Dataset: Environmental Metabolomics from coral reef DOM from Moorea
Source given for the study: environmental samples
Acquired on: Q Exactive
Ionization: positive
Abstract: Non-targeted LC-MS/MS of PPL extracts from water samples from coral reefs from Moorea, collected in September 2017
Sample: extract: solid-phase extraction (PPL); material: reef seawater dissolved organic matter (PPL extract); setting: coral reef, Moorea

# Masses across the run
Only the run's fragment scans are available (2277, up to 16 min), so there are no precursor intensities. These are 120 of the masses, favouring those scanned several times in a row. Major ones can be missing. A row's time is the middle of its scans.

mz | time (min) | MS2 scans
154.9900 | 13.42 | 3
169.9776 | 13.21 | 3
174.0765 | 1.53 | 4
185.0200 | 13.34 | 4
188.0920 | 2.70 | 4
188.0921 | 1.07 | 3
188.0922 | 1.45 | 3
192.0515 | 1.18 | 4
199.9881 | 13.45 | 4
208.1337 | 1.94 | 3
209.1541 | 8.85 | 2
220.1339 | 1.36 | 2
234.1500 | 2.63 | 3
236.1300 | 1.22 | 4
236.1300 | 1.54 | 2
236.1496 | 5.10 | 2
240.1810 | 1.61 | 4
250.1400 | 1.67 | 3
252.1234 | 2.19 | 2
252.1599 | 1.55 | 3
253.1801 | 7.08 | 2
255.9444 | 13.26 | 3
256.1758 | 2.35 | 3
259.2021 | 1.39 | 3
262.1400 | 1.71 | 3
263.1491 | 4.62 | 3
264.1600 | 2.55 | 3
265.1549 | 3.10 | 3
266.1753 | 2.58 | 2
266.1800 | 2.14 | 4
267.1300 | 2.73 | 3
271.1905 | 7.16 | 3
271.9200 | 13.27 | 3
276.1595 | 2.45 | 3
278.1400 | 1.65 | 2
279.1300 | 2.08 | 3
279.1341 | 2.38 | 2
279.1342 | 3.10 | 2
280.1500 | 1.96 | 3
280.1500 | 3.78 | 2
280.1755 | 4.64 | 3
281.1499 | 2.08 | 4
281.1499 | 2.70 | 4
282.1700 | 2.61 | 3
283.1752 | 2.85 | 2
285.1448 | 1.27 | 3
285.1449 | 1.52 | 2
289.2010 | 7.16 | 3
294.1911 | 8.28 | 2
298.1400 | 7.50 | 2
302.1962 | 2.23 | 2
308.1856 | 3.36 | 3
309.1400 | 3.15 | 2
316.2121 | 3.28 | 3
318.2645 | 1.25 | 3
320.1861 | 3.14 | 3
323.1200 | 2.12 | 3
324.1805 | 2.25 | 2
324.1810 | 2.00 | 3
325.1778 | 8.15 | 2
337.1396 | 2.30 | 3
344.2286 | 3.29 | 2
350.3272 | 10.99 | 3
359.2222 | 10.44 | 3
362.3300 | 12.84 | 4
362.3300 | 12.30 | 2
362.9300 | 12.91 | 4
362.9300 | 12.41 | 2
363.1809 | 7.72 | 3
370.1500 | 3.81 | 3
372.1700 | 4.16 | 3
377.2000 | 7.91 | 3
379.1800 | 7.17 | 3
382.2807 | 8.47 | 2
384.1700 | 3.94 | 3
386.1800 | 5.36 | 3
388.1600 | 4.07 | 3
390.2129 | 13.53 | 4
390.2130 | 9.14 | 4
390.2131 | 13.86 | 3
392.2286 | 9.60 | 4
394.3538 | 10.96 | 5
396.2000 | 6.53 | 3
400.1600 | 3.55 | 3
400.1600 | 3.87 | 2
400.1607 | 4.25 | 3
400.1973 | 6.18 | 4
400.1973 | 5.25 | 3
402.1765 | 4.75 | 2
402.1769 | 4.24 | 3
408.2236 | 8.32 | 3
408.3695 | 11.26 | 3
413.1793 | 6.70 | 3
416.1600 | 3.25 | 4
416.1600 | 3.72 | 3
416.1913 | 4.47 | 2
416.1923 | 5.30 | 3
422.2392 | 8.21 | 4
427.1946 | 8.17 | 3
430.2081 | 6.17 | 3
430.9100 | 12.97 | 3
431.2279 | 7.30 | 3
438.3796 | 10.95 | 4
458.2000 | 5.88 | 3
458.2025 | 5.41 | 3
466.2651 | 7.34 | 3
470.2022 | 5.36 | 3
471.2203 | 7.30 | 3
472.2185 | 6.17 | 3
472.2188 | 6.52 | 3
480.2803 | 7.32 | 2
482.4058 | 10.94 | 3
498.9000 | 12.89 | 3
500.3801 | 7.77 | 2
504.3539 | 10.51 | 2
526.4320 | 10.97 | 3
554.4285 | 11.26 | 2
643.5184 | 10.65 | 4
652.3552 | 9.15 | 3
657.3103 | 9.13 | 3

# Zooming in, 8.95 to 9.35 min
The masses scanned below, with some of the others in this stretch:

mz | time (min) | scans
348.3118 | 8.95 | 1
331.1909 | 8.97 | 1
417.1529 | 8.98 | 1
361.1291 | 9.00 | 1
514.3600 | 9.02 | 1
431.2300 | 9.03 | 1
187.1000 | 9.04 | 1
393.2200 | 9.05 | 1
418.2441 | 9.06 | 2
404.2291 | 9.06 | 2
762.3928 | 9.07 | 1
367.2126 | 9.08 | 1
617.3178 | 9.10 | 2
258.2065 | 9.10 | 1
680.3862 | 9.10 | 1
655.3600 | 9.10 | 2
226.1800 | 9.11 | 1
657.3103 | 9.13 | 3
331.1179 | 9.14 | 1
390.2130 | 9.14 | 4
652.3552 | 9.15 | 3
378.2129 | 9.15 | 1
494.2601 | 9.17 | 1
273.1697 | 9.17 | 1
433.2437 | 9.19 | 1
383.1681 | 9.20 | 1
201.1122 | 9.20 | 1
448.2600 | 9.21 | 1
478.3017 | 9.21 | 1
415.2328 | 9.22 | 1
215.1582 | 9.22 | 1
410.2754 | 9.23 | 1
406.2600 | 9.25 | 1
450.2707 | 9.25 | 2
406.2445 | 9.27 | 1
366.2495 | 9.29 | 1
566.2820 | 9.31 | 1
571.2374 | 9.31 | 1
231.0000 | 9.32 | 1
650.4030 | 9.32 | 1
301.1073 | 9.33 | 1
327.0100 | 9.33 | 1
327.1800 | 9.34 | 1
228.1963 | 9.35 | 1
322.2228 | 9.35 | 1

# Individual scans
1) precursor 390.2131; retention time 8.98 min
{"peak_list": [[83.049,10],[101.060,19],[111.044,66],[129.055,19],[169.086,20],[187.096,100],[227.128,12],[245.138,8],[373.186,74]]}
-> Ion formula C18H32NO8+; adduct and structure open. Class: Carboxylic acids and derivatives.
Annotated peaks: 83.049: C5H7O+; 101.060: C5H9O2+; 111.044: C6H7O2+; 129.055: C6H9O3+; 169.086: C9H13O3+; 187.096: C9H15O4+; 227.128: C12H19O4+; 245.138: C12H21O5+; 373.186: C18H29O8+ loss of NH3

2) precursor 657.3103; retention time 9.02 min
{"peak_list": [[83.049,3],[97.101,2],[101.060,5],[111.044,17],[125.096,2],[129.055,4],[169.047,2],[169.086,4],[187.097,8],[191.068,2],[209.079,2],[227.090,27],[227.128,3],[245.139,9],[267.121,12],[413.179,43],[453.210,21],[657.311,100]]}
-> Likely formula C30H50O14 ([M+Na]+, ion C30H50NaO14+). Class: Carboxylic acids and derivatives.
Annotated peaks: 83.049: C5H7O+; 97.101: C7H13+; 101.060: C5H9O2+; 111.044: C6H7O2+; 125.096: C8H13O+; 129.055: C6H9O3+; 169.047: C6H10NaO4+; 169.086: C9H13O3+; 187.097: C9H15O4+; 191.068: C9H12NaO3+; 209.079: C9H14NaO4+; 227.090: C9H16NaO5+; 227.128: C12H19O4+; 245.139: C12H21O5+; 267.121: C12H20NaO5+; 413.179: C18H30NaO9+; 453.210: C21H34NaO9+; 657.311: C30H50NaO14+ (precursor)

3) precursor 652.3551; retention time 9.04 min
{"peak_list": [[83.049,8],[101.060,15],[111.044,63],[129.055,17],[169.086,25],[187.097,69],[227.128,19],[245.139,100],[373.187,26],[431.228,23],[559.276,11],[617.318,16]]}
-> Appears at about the same time as scan 2, and the two masses fit one molecule, C30H50O14, as [M+Na]+ there and [M+NH4]+ here. That would make the ion C30H54NO14+.
Annotated peaks: 83.049: C5H7O+; 101.060: C5H9O2+; 111.044: C6H7O2+; 129.055: C6H9O3+; 169.086: C9H13O3+; 187.097: C9H15O4+; 227.128: C12H19O4+; 245.139: C12H21O5+; 373.187: C18H29O8+; 431.228: C21H35O9+; 559.276: C27H43O12+; 617.318: C30H49O13+ loss of H2O + NH3

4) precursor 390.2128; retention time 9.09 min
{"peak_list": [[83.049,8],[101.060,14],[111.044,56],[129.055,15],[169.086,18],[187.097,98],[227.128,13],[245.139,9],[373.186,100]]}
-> Ion formula C18H32NO8+; adduct and structure open. Class: Carboxylic acids and derivatives.
Annotated peaks: 83.049: C5H7O+; 101.060: C5H9O2+; 111.044: C6H7O2+; 129.055: C6H9O3+; 169.086: C9H13O3+; 187.097: C9H15O4+; 227.128: C12H19O4+; 245.139: C12H21O5+; 373.186: C18H29O8+ loss of NH3

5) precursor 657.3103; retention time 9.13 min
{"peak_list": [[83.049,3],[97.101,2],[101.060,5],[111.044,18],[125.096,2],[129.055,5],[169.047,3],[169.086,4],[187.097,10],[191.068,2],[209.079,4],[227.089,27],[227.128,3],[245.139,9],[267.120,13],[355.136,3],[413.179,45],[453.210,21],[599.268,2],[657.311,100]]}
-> Likely formula C30H50O14 ([M+Na]+, ion C30H50NaO14+). Class: Carboxylic acids and derivatives.
Annotated peaks: 83.049: C5H7O+; 97.101: C7H13+; 101.060: C5H9O2+; 111.044: C6H7O2+; 125.096: C8H13O+; 129.055: C6H9O3+; 169.047: C6H10NaO4+; 169.086: C9H13O3+; 187.097: C9H15O4+; 191.068: C9H12NaO3+; 209.079: C9H14NaO4+; 227.089: C9H16NaO5+; 227.128: C12H19O4+; 245.139: C12H21O5+; 267.120: C12H20NaO5+; 355.136: C15H24NaO8+; 413.179: C18H30NaO9+; 453.210: C21H34NaO9+; 657.311: C30H50NaO14+ (precursor)

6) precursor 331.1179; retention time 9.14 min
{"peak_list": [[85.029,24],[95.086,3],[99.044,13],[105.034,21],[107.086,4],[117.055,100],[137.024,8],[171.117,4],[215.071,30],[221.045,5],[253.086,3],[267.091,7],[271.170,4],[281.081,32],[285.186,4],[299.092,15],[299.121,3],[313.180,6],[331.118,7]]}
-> Likely formula C18H18O6 ([M+H]+, ion C18H19O6+). Class: Benzene and substituted derivatives.
Annotated peaks: 85.029: C4H5O2+; 99.044: C5H7O2+; 105.034: C7H5O+; 117.055: C5H9O3+; 137.024: C7H5O3+; 215.071: C13H11O3+; 221.045: C11H9O5+; 281.081: C17H13O4+; 299.092: C17H15O5+ loss of CH4O; 331.118: C18H19O6+ (precursor)

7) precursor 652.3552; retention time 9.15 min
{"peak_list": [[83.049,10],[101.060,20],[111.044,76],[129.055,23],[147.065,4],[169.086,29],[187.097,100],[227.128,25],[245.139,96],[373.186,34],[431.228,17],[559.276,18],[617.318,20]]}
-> Elutes with scan 2, and the two masses fit one molecule, C30H50O14, as [M+Na]+ there and [M+NH4]+ here. That would make the ion C30H54NO14+.
Annotated peaks: 83.049: C5H7O+; 101.060: C5H9O2+; 111.044: C6H7O2+; 129.055: C6H9O3+; 169.086: C9H13O3+; 187.097: C9H15O4+; 227.128: C12H19O4+; 245.139: C12H21O5+; 373.186: C18H29O8+; 431.228: C21H35O9+; 559.276: C27H43O12+; 617.318: C30H49O13+ loss of H2O + NH3

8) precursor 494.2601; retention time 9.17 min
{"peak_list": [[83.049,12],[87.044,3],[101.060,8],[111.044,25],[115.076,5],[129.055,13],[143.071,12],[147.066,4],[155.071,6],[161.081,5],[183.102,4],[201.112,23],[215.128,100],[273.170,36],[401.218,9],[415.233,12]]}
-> Ion formula probably C22H40NO11+.
Annotated peaks: 83.049: C5H7O+; 101.060: C5H9O2+; 111.044: C6H7O2+; 115.076: C6H11O2+; 129.055: C6H9O3+; 143.071: C7H11O3+; 155.071: C8H11O3+; 161.081: C7H13O4+; 201.112: C10H17O4+; 215.128: C11H19O4+; 273.170: C14H25O5+; 401.218: C20H33O8+ loss of C2H7NO3; 415.233: C21H35O8+ loss of CH5NO3

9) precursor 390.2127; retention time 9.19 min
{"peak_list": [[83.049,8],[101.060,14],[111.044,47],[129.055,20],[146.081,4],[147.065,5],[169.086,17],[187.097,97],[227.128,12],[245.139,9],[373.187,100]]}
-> Ion formula C18H32NO8+; adduct and structure open. Class: Carboxylic acids and derivatives.
Annotated peaks: 83.049: C5H7O+; 101.060: C5H9O2+; 111.044: C6H7O2+; 129.055: C6H9O3+; 147.065: C6H11O4+; 169.086: C9H13O3+; 187.097: C9H15O4+; 227.128: C12H19O4+; 245.139: C12H21O5+; 373.187: C18H29O8+ loss of NH3

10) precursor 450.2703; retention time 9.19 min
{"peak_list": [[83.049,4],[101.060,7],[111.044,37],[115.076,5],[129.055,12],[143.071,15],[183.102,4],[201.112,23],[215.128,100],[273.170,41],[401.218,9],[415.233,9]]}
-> Likely formula C21H36O9 ([M+NH4]+, ion C21H40NO9+).
Annotated peaks: 101.060: C5H9O2+; 111.044: C6H7O2+; 115.076: C6H11O2+; 129.055: C6H9O3+; 143.071: C7H11O3+; 201.112: C10H17O4+; 215.128: C11H19O4+; 273.170: C14H25O5+; 401.218: C20H33O8+; 415.233: C21H35O8+ loss of H2O + NH3

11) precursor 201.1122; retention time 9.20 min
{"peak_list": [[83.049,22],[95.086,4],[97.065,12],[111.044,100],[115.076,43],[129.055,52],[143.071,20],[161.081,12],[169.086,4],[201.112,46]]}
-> Ion formula C10H17O4+; adduct and structure open.
Annotated peaks: 83.049: C5H7O+; 95.086: C7H11+; 97.065: C6H9O+; 111.044: C6H7O2+ loss of C4H10O2; 115.076: C6H11O2+ loss of C4H6O2; 129.055: C6H9O3+ loss of C4H8O; 143.071: C7H11O3+ loss of C3H6O; 161.081: C7H13O4+ loss of C3H4; 169.086: C9H13O3+ loss of CH4O; 201.112: C10H17O4+ (precursor)

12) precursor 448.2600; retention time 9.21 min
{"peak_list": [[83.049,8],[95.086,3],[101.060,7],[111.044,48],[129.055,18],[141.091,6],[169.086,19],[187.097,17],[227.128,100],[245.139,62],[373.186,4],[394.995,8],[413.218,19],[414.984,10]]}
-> By mass alone: 141.091 C8H13O2+, 129.055 C6H9O3+, 111.044 C6H7O2+, 101.060 C5H9O2+, 83.049 C5H7O+. No confident formula. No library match.

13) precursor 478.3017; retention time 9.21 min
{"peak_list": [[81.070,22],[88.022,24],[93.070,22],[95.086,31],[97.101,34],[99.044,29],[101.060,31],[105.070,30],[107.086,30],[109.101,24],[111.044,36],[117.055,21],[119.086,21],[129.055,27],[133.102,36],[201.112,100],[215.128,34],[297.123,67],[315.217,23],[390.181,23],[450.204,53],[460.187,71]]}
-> Likely formula C23H40O9 ([M+NH4]+, ion C23H44NO9+). A better scan would help confirm this.
Annotated peaks: 81.070: C6H9+; 93.070: C7H9+; 95.086: C7H11+; 97.101: C7H13+; 99.044: C5H7O2+; 101.060: C5H9O2+; 105.070: C8H9+; 107.086: C8H11+; 109.101: C8H13+; 111.044: C6H7O2+; 117.055: C5H9O3+; 119.086: C9H11+; 129.055: C6H9O3+; 133.102: C10H13+; 201.112: C10H17O4+; 215.128: C11H19O4+; 315.217: C17H31O5+

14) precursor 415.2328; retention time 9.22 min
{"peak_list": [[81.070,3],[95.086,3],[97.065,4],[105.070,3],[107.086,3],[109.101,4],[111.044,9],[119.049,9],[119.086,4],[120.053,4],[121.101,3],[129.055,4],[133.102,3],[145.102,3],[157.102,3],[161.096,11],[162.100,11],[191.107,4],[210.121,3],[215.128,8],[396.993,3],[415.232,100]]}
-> Ion formula C21H35O8+; adduct and structure open. This ion alone may not settle the call.
Annotated peaks: 81.070: C6H9+; 95.086: C7H11+; 97.065: C6H9O+; 105.070: C8H9+; 107.086: C8H11+; 109.101: C8H13+; 111.044: C6H7O2+; 119.049: C8H7O+; 119.086: C9H11+; 121.101: C9H13+; 129.055: C6H9O3+; 133.102: C10H13+; 145.102: C11H13+; 157.102: C12H13+; 161.096: C11H13O+; 191.107: C12H15O2+; 215.128: C11H19O4+; 415.232: C21H35O8+ (precursor)

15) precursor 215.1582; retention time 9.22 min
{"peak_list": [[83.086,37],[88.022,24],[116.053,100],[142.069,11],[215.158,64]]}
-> Likely formula C11H22N2S ([M+H]+, ion C11H23N2S+).
Annotated peaks: 83.086: C6H11+; 88.022: C3H6NS+; 116.053: C5H10NS+ loss of C6H13N; 142.069: C7H12NS+ loss of C4H11N; 215.158: C11H23N2S+ (precursor)

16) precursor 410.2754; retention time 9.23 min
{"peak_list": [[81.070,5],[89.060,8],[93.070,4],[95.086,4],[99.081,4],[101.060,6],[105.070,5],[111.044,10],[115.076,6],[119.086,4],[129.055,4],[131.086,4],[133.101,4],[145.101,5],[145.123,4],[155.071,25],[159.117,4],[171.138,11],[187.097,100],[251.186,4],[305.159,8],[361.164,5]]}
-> [M+NH4]+ of C19H36O8; a weak lead is CCCCCOCCOCCOCCOCCOC(=O)CCCCC(=O)O or something close to it.
Annotated peaks: 81.070: C6H9+; 89.060: C4H9O2+; 93.070: C7H9+; 95.086: C7H11+; 99.081: C6H11O+; 101.060: C5H9O2+; 105.070: C8H9+; 111.044: C6H7O2+; 115.076: C6H11O2+; 119.086: C9H11+; 133.101: C10H13+; 145.101: C11H13+; 155.071: C8H11O3+; 159.117: C12H15+; 171.138: C10H19O2+; 187.097: C9H15O4+

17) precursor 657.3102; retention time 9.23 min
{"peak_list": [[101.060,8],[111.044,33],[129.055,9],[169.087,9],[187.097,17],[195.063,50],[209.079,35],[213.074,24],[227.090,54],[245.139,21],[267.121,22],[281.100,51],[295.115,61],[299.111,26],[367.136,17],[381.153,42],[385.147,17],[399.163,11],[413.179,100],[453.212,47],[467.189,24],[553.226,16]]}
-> Likely formula C30H50O14 ([M+Na]+, ion C30H50NaO14+). A better scan would help confirm this.
Annotated peaks: 101.060: C5H9O2+; 111.044: C6H7O2+; 129.055: C6H9O3+; 169.087: C9H13O3+; 187.097: C9H15O4+; 195.063: C8H12NaO4+; 209.079: C9H14NaO4+; 213.074: C8H14NaO5+; 227.090: C9H16NaO5+; 245.139: C12H21O5+; 267.121: C12H20NaO5+; 281.100: C12H18NaO6+; 295.115: C13H20NaO6+; 299.111: C12H20NaO7+; 367.136: C16H24NaO8+; 381.153: C17H26NaO8+; 385.147: C16H26NaO9+; 399.163: C17H28NaO9+; 413.179: C18H30NaO9+; 467.189: C21H32NaO10+; 553.226: C25H38NaO12+

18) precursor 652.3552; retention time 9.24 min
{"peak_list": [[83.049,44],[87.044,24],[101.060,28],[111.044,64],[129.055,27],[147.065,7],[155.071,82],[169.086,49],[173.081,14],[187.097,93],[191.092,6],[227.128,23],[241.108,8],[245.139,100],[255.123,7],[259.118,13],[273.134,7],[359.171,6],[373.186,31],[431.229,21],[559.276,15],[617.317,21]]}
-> This mass peaks at the same time as that of scan 2, and together they fit one molecule, C30H50O14, as [M+Na]+ there and [M+NH4]+ here. That would make the ion C30H54NO14+.
Annotated peaks: 83.049: C5H7O+; 87.044: C4H7O2+; 101.060: C5H9O2+; 111.044: C6H7O2+; 129.055: C6H9O3+; 147.065: C6H11O4+; 155.071: C8H11O3+; 169.086: C9H13O3+; 173.081: C8H13O4+; 187.097: C9H15O4+; 191.092: C8H15O5+; 227.128: C12H19O4+; 241.108: C12H17O5+; 245.139: C12H21O5+; 255.123: C13H19O5+; 259.118: C12H19O6+; 273.134: C13H21O6+; 359.171: C17H27O8+; 373.186: C18H29O8+; 431.229: C21H35O9+; 559.276: C27H43O12+; 617.317: C30H49O13+ loss of H2O + NH3

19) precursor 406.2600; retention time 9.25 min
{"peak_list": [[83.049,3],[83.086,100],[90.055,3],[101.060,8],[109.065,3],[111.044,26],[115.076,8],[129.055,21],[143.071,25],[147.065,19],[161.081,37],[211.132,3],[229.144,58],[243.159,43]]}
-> Ion formula probably C23H36NO5+.
Annotated peaks: 83.086: C6H11+; 101.060: C5H9O2+; 111.044: C6H7O2+; 115.076: C6H11O2+; 129.055: C6H9O3+; 143.071: C7H11O3+; 147.065: C6H11O4+; 161.081: C7H13O4+; 229.144: C12H21O4+; 243.159: C13H23O4+

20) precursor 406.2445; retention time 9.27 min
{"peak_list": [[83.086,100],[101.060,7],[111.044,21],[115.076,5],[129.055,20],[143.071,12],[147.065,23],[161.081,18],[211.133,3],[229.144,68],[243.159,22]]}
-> Ion formula probably C19H36NO8+.
Annotated peaks: 83.086: C6H11+; 101.060: C5H9O2+; 111.044: C6H7O2+; 115.076: C6H11O2+; 129.055: C6H9O3+; 143.071: C7H11O3+; 147.065: C6H11O4+; 161.081: C7H13O4+; 229.144: C12H21O4+; 243.159: C13H23O4+

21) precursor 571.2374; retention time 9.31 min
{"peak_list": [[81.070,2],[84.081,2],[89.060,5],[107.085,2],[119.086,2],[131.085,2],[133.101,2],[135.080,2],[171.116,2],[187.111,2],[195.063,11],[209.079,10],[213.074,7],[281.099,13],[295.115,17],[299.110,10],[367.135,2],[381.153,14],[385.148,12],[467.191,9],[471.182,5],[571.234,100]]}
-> By mass alone: 133.101 C10H13+, 131.085 C10H11+, 119.086 C9H11+, 107.085 C8H11+, 89.060 C4H9O2+, 84.081 C5H10N+, 81.070 C6H9+. No confident formula. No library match.

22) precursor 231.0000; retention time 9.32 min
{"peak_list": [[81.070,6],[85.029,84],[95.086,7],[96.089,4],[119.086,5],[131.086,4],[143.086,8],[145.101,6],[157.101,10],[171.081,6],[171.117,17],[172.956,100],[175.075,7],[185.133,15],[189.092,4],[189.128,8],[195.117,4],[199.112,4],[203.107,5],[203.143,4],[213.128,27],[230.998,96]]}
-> Likely formula C10H8Cl2O2 ([M+H]+, ion C10H9Cl2O2+).
Candidates for C10H8Cl2O2 [M+H]+, with the chance of each: 1-(2,4-dichlorophenyl)butane-1,3-dione, CC(=O)CC(=O)c1ccc(Cl)cc1Cl: 0.06; 1-(2,6-dichlorophenyl)butane-1,3-dione, CC(=O)CC(=O)c1c(Cl)cccc1Cl: 0.05; something else: 0.89
Annotated peaks: 81.070: C6H9+; 85.029: C4H5O2+; 172.956: C7H3Cl2O+ loss of C3H6O; 230.998: C10H9Cl2O2+ (precursor)

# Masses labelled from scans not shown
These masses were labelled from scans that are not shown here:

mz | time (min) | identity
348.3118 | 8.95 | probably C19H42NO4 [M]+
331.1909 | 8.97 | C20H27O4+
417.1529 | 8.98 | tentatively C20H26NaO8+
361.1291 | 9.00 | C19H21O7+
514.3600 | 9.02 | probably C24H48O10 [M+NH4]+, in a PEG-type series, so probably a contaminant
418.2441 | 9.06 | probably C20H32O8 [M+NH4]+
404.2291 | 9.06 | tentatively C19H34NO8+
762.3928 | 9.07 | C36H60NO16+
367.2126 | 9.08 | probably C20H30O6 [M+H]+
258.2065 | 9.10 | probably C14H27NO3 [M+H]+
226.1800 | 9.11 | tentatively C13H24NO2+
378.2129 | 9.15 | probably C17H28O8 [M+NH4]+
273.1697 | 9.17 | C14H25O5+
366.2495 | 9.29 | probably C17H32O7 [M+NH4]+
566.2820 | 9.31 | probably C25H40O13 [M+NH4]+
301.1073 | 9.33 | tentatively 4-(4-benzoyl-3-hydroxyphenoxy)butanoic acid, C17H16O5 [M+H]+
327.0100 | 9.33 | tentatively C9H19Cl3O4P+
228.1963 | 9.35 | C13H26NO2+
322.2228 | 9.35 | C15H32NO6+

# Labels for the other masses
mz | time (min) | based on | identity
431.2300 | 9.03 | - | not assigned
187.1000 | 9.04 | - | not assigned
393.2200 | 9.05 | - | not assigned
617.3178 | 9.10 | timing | probably [M+H-H2O]+ of the molecule that gives 652.3552 (C30H50O14)
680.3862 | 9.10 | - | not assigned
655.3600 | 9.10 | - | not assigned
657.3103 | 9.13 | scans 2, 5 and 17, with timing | probably [M+Na]+ of the molecule that gives 652.3552 (C30H50O14)
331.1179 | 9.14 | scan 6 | probably C18H18O6 [M+H]+
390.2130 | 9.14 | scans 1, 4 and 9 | C18H32NO8+
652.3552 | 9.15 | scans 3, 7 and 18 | probably C30H50O14 [M+NH4]+
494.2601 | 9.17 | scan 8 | tentatively C22H40NO11+
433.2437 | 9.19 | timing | probably [M+H]+ of the molecule that gives 450.2707 (C21H36O9)
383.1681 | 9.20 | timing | probably [M+Na]+ of the molecule that gives 378.2129 (C17H28O8)
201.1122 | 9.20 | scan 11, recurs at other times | C10H17O4+ (perhaps background, or a peak's tail)
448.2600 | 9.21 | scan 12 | not assigned
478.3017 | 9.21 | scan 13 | probably C23H40O9 [M+NH4]+
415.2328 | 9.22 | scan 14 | probably C21H35O8+
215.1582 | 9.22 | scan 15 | probably C11H22N2S [M+H]+
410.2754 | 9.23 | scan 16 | tentatively CCCCCOCCOCCOCCOCCOC(=O)CCCCC(=O)O or an isomer, C19H36O8 [M+NH4]+, usually a lab contaminant
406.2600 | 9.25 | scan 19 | tentatively C23H36NO5+
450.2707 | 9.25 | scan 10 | probably C21H36O9 [M+NH4]+
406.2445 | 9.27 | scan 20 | tentatively C19H36NO8+
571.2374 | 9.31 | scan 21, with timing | probably [M+Na]+ of the molecule that gives 566.2820 (C25H40O13)
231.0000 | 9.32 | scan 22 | probably C10H8Cl2O2 [M+H]+
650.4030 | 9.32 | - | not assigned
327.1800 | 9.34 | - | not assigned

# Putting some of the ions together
- At 9.15 min, 3 masses probably come from one molecule, C30H50O14: 652.3552 [M+NH4]+, 657.3103 [M+Na]+ and 617.3178 [M+H-H2O]+.
- At 9.15 min, 2 masses probably come from one molecule, C17H28O8: 378.2129 [M+NH4]+ and 383.1681 [M+Na]+.
- At 9.25 min, 2 masses probably come from one molecule, C21H36O9: 450.2707 [M+NH4]+ and 433.2437 [M+H]+.
- At 9.31 min, 2 masses probably come from one molecule, C25H40O13: 566.2820 [M+NH4]+ and 571.2374 [M+Na]+.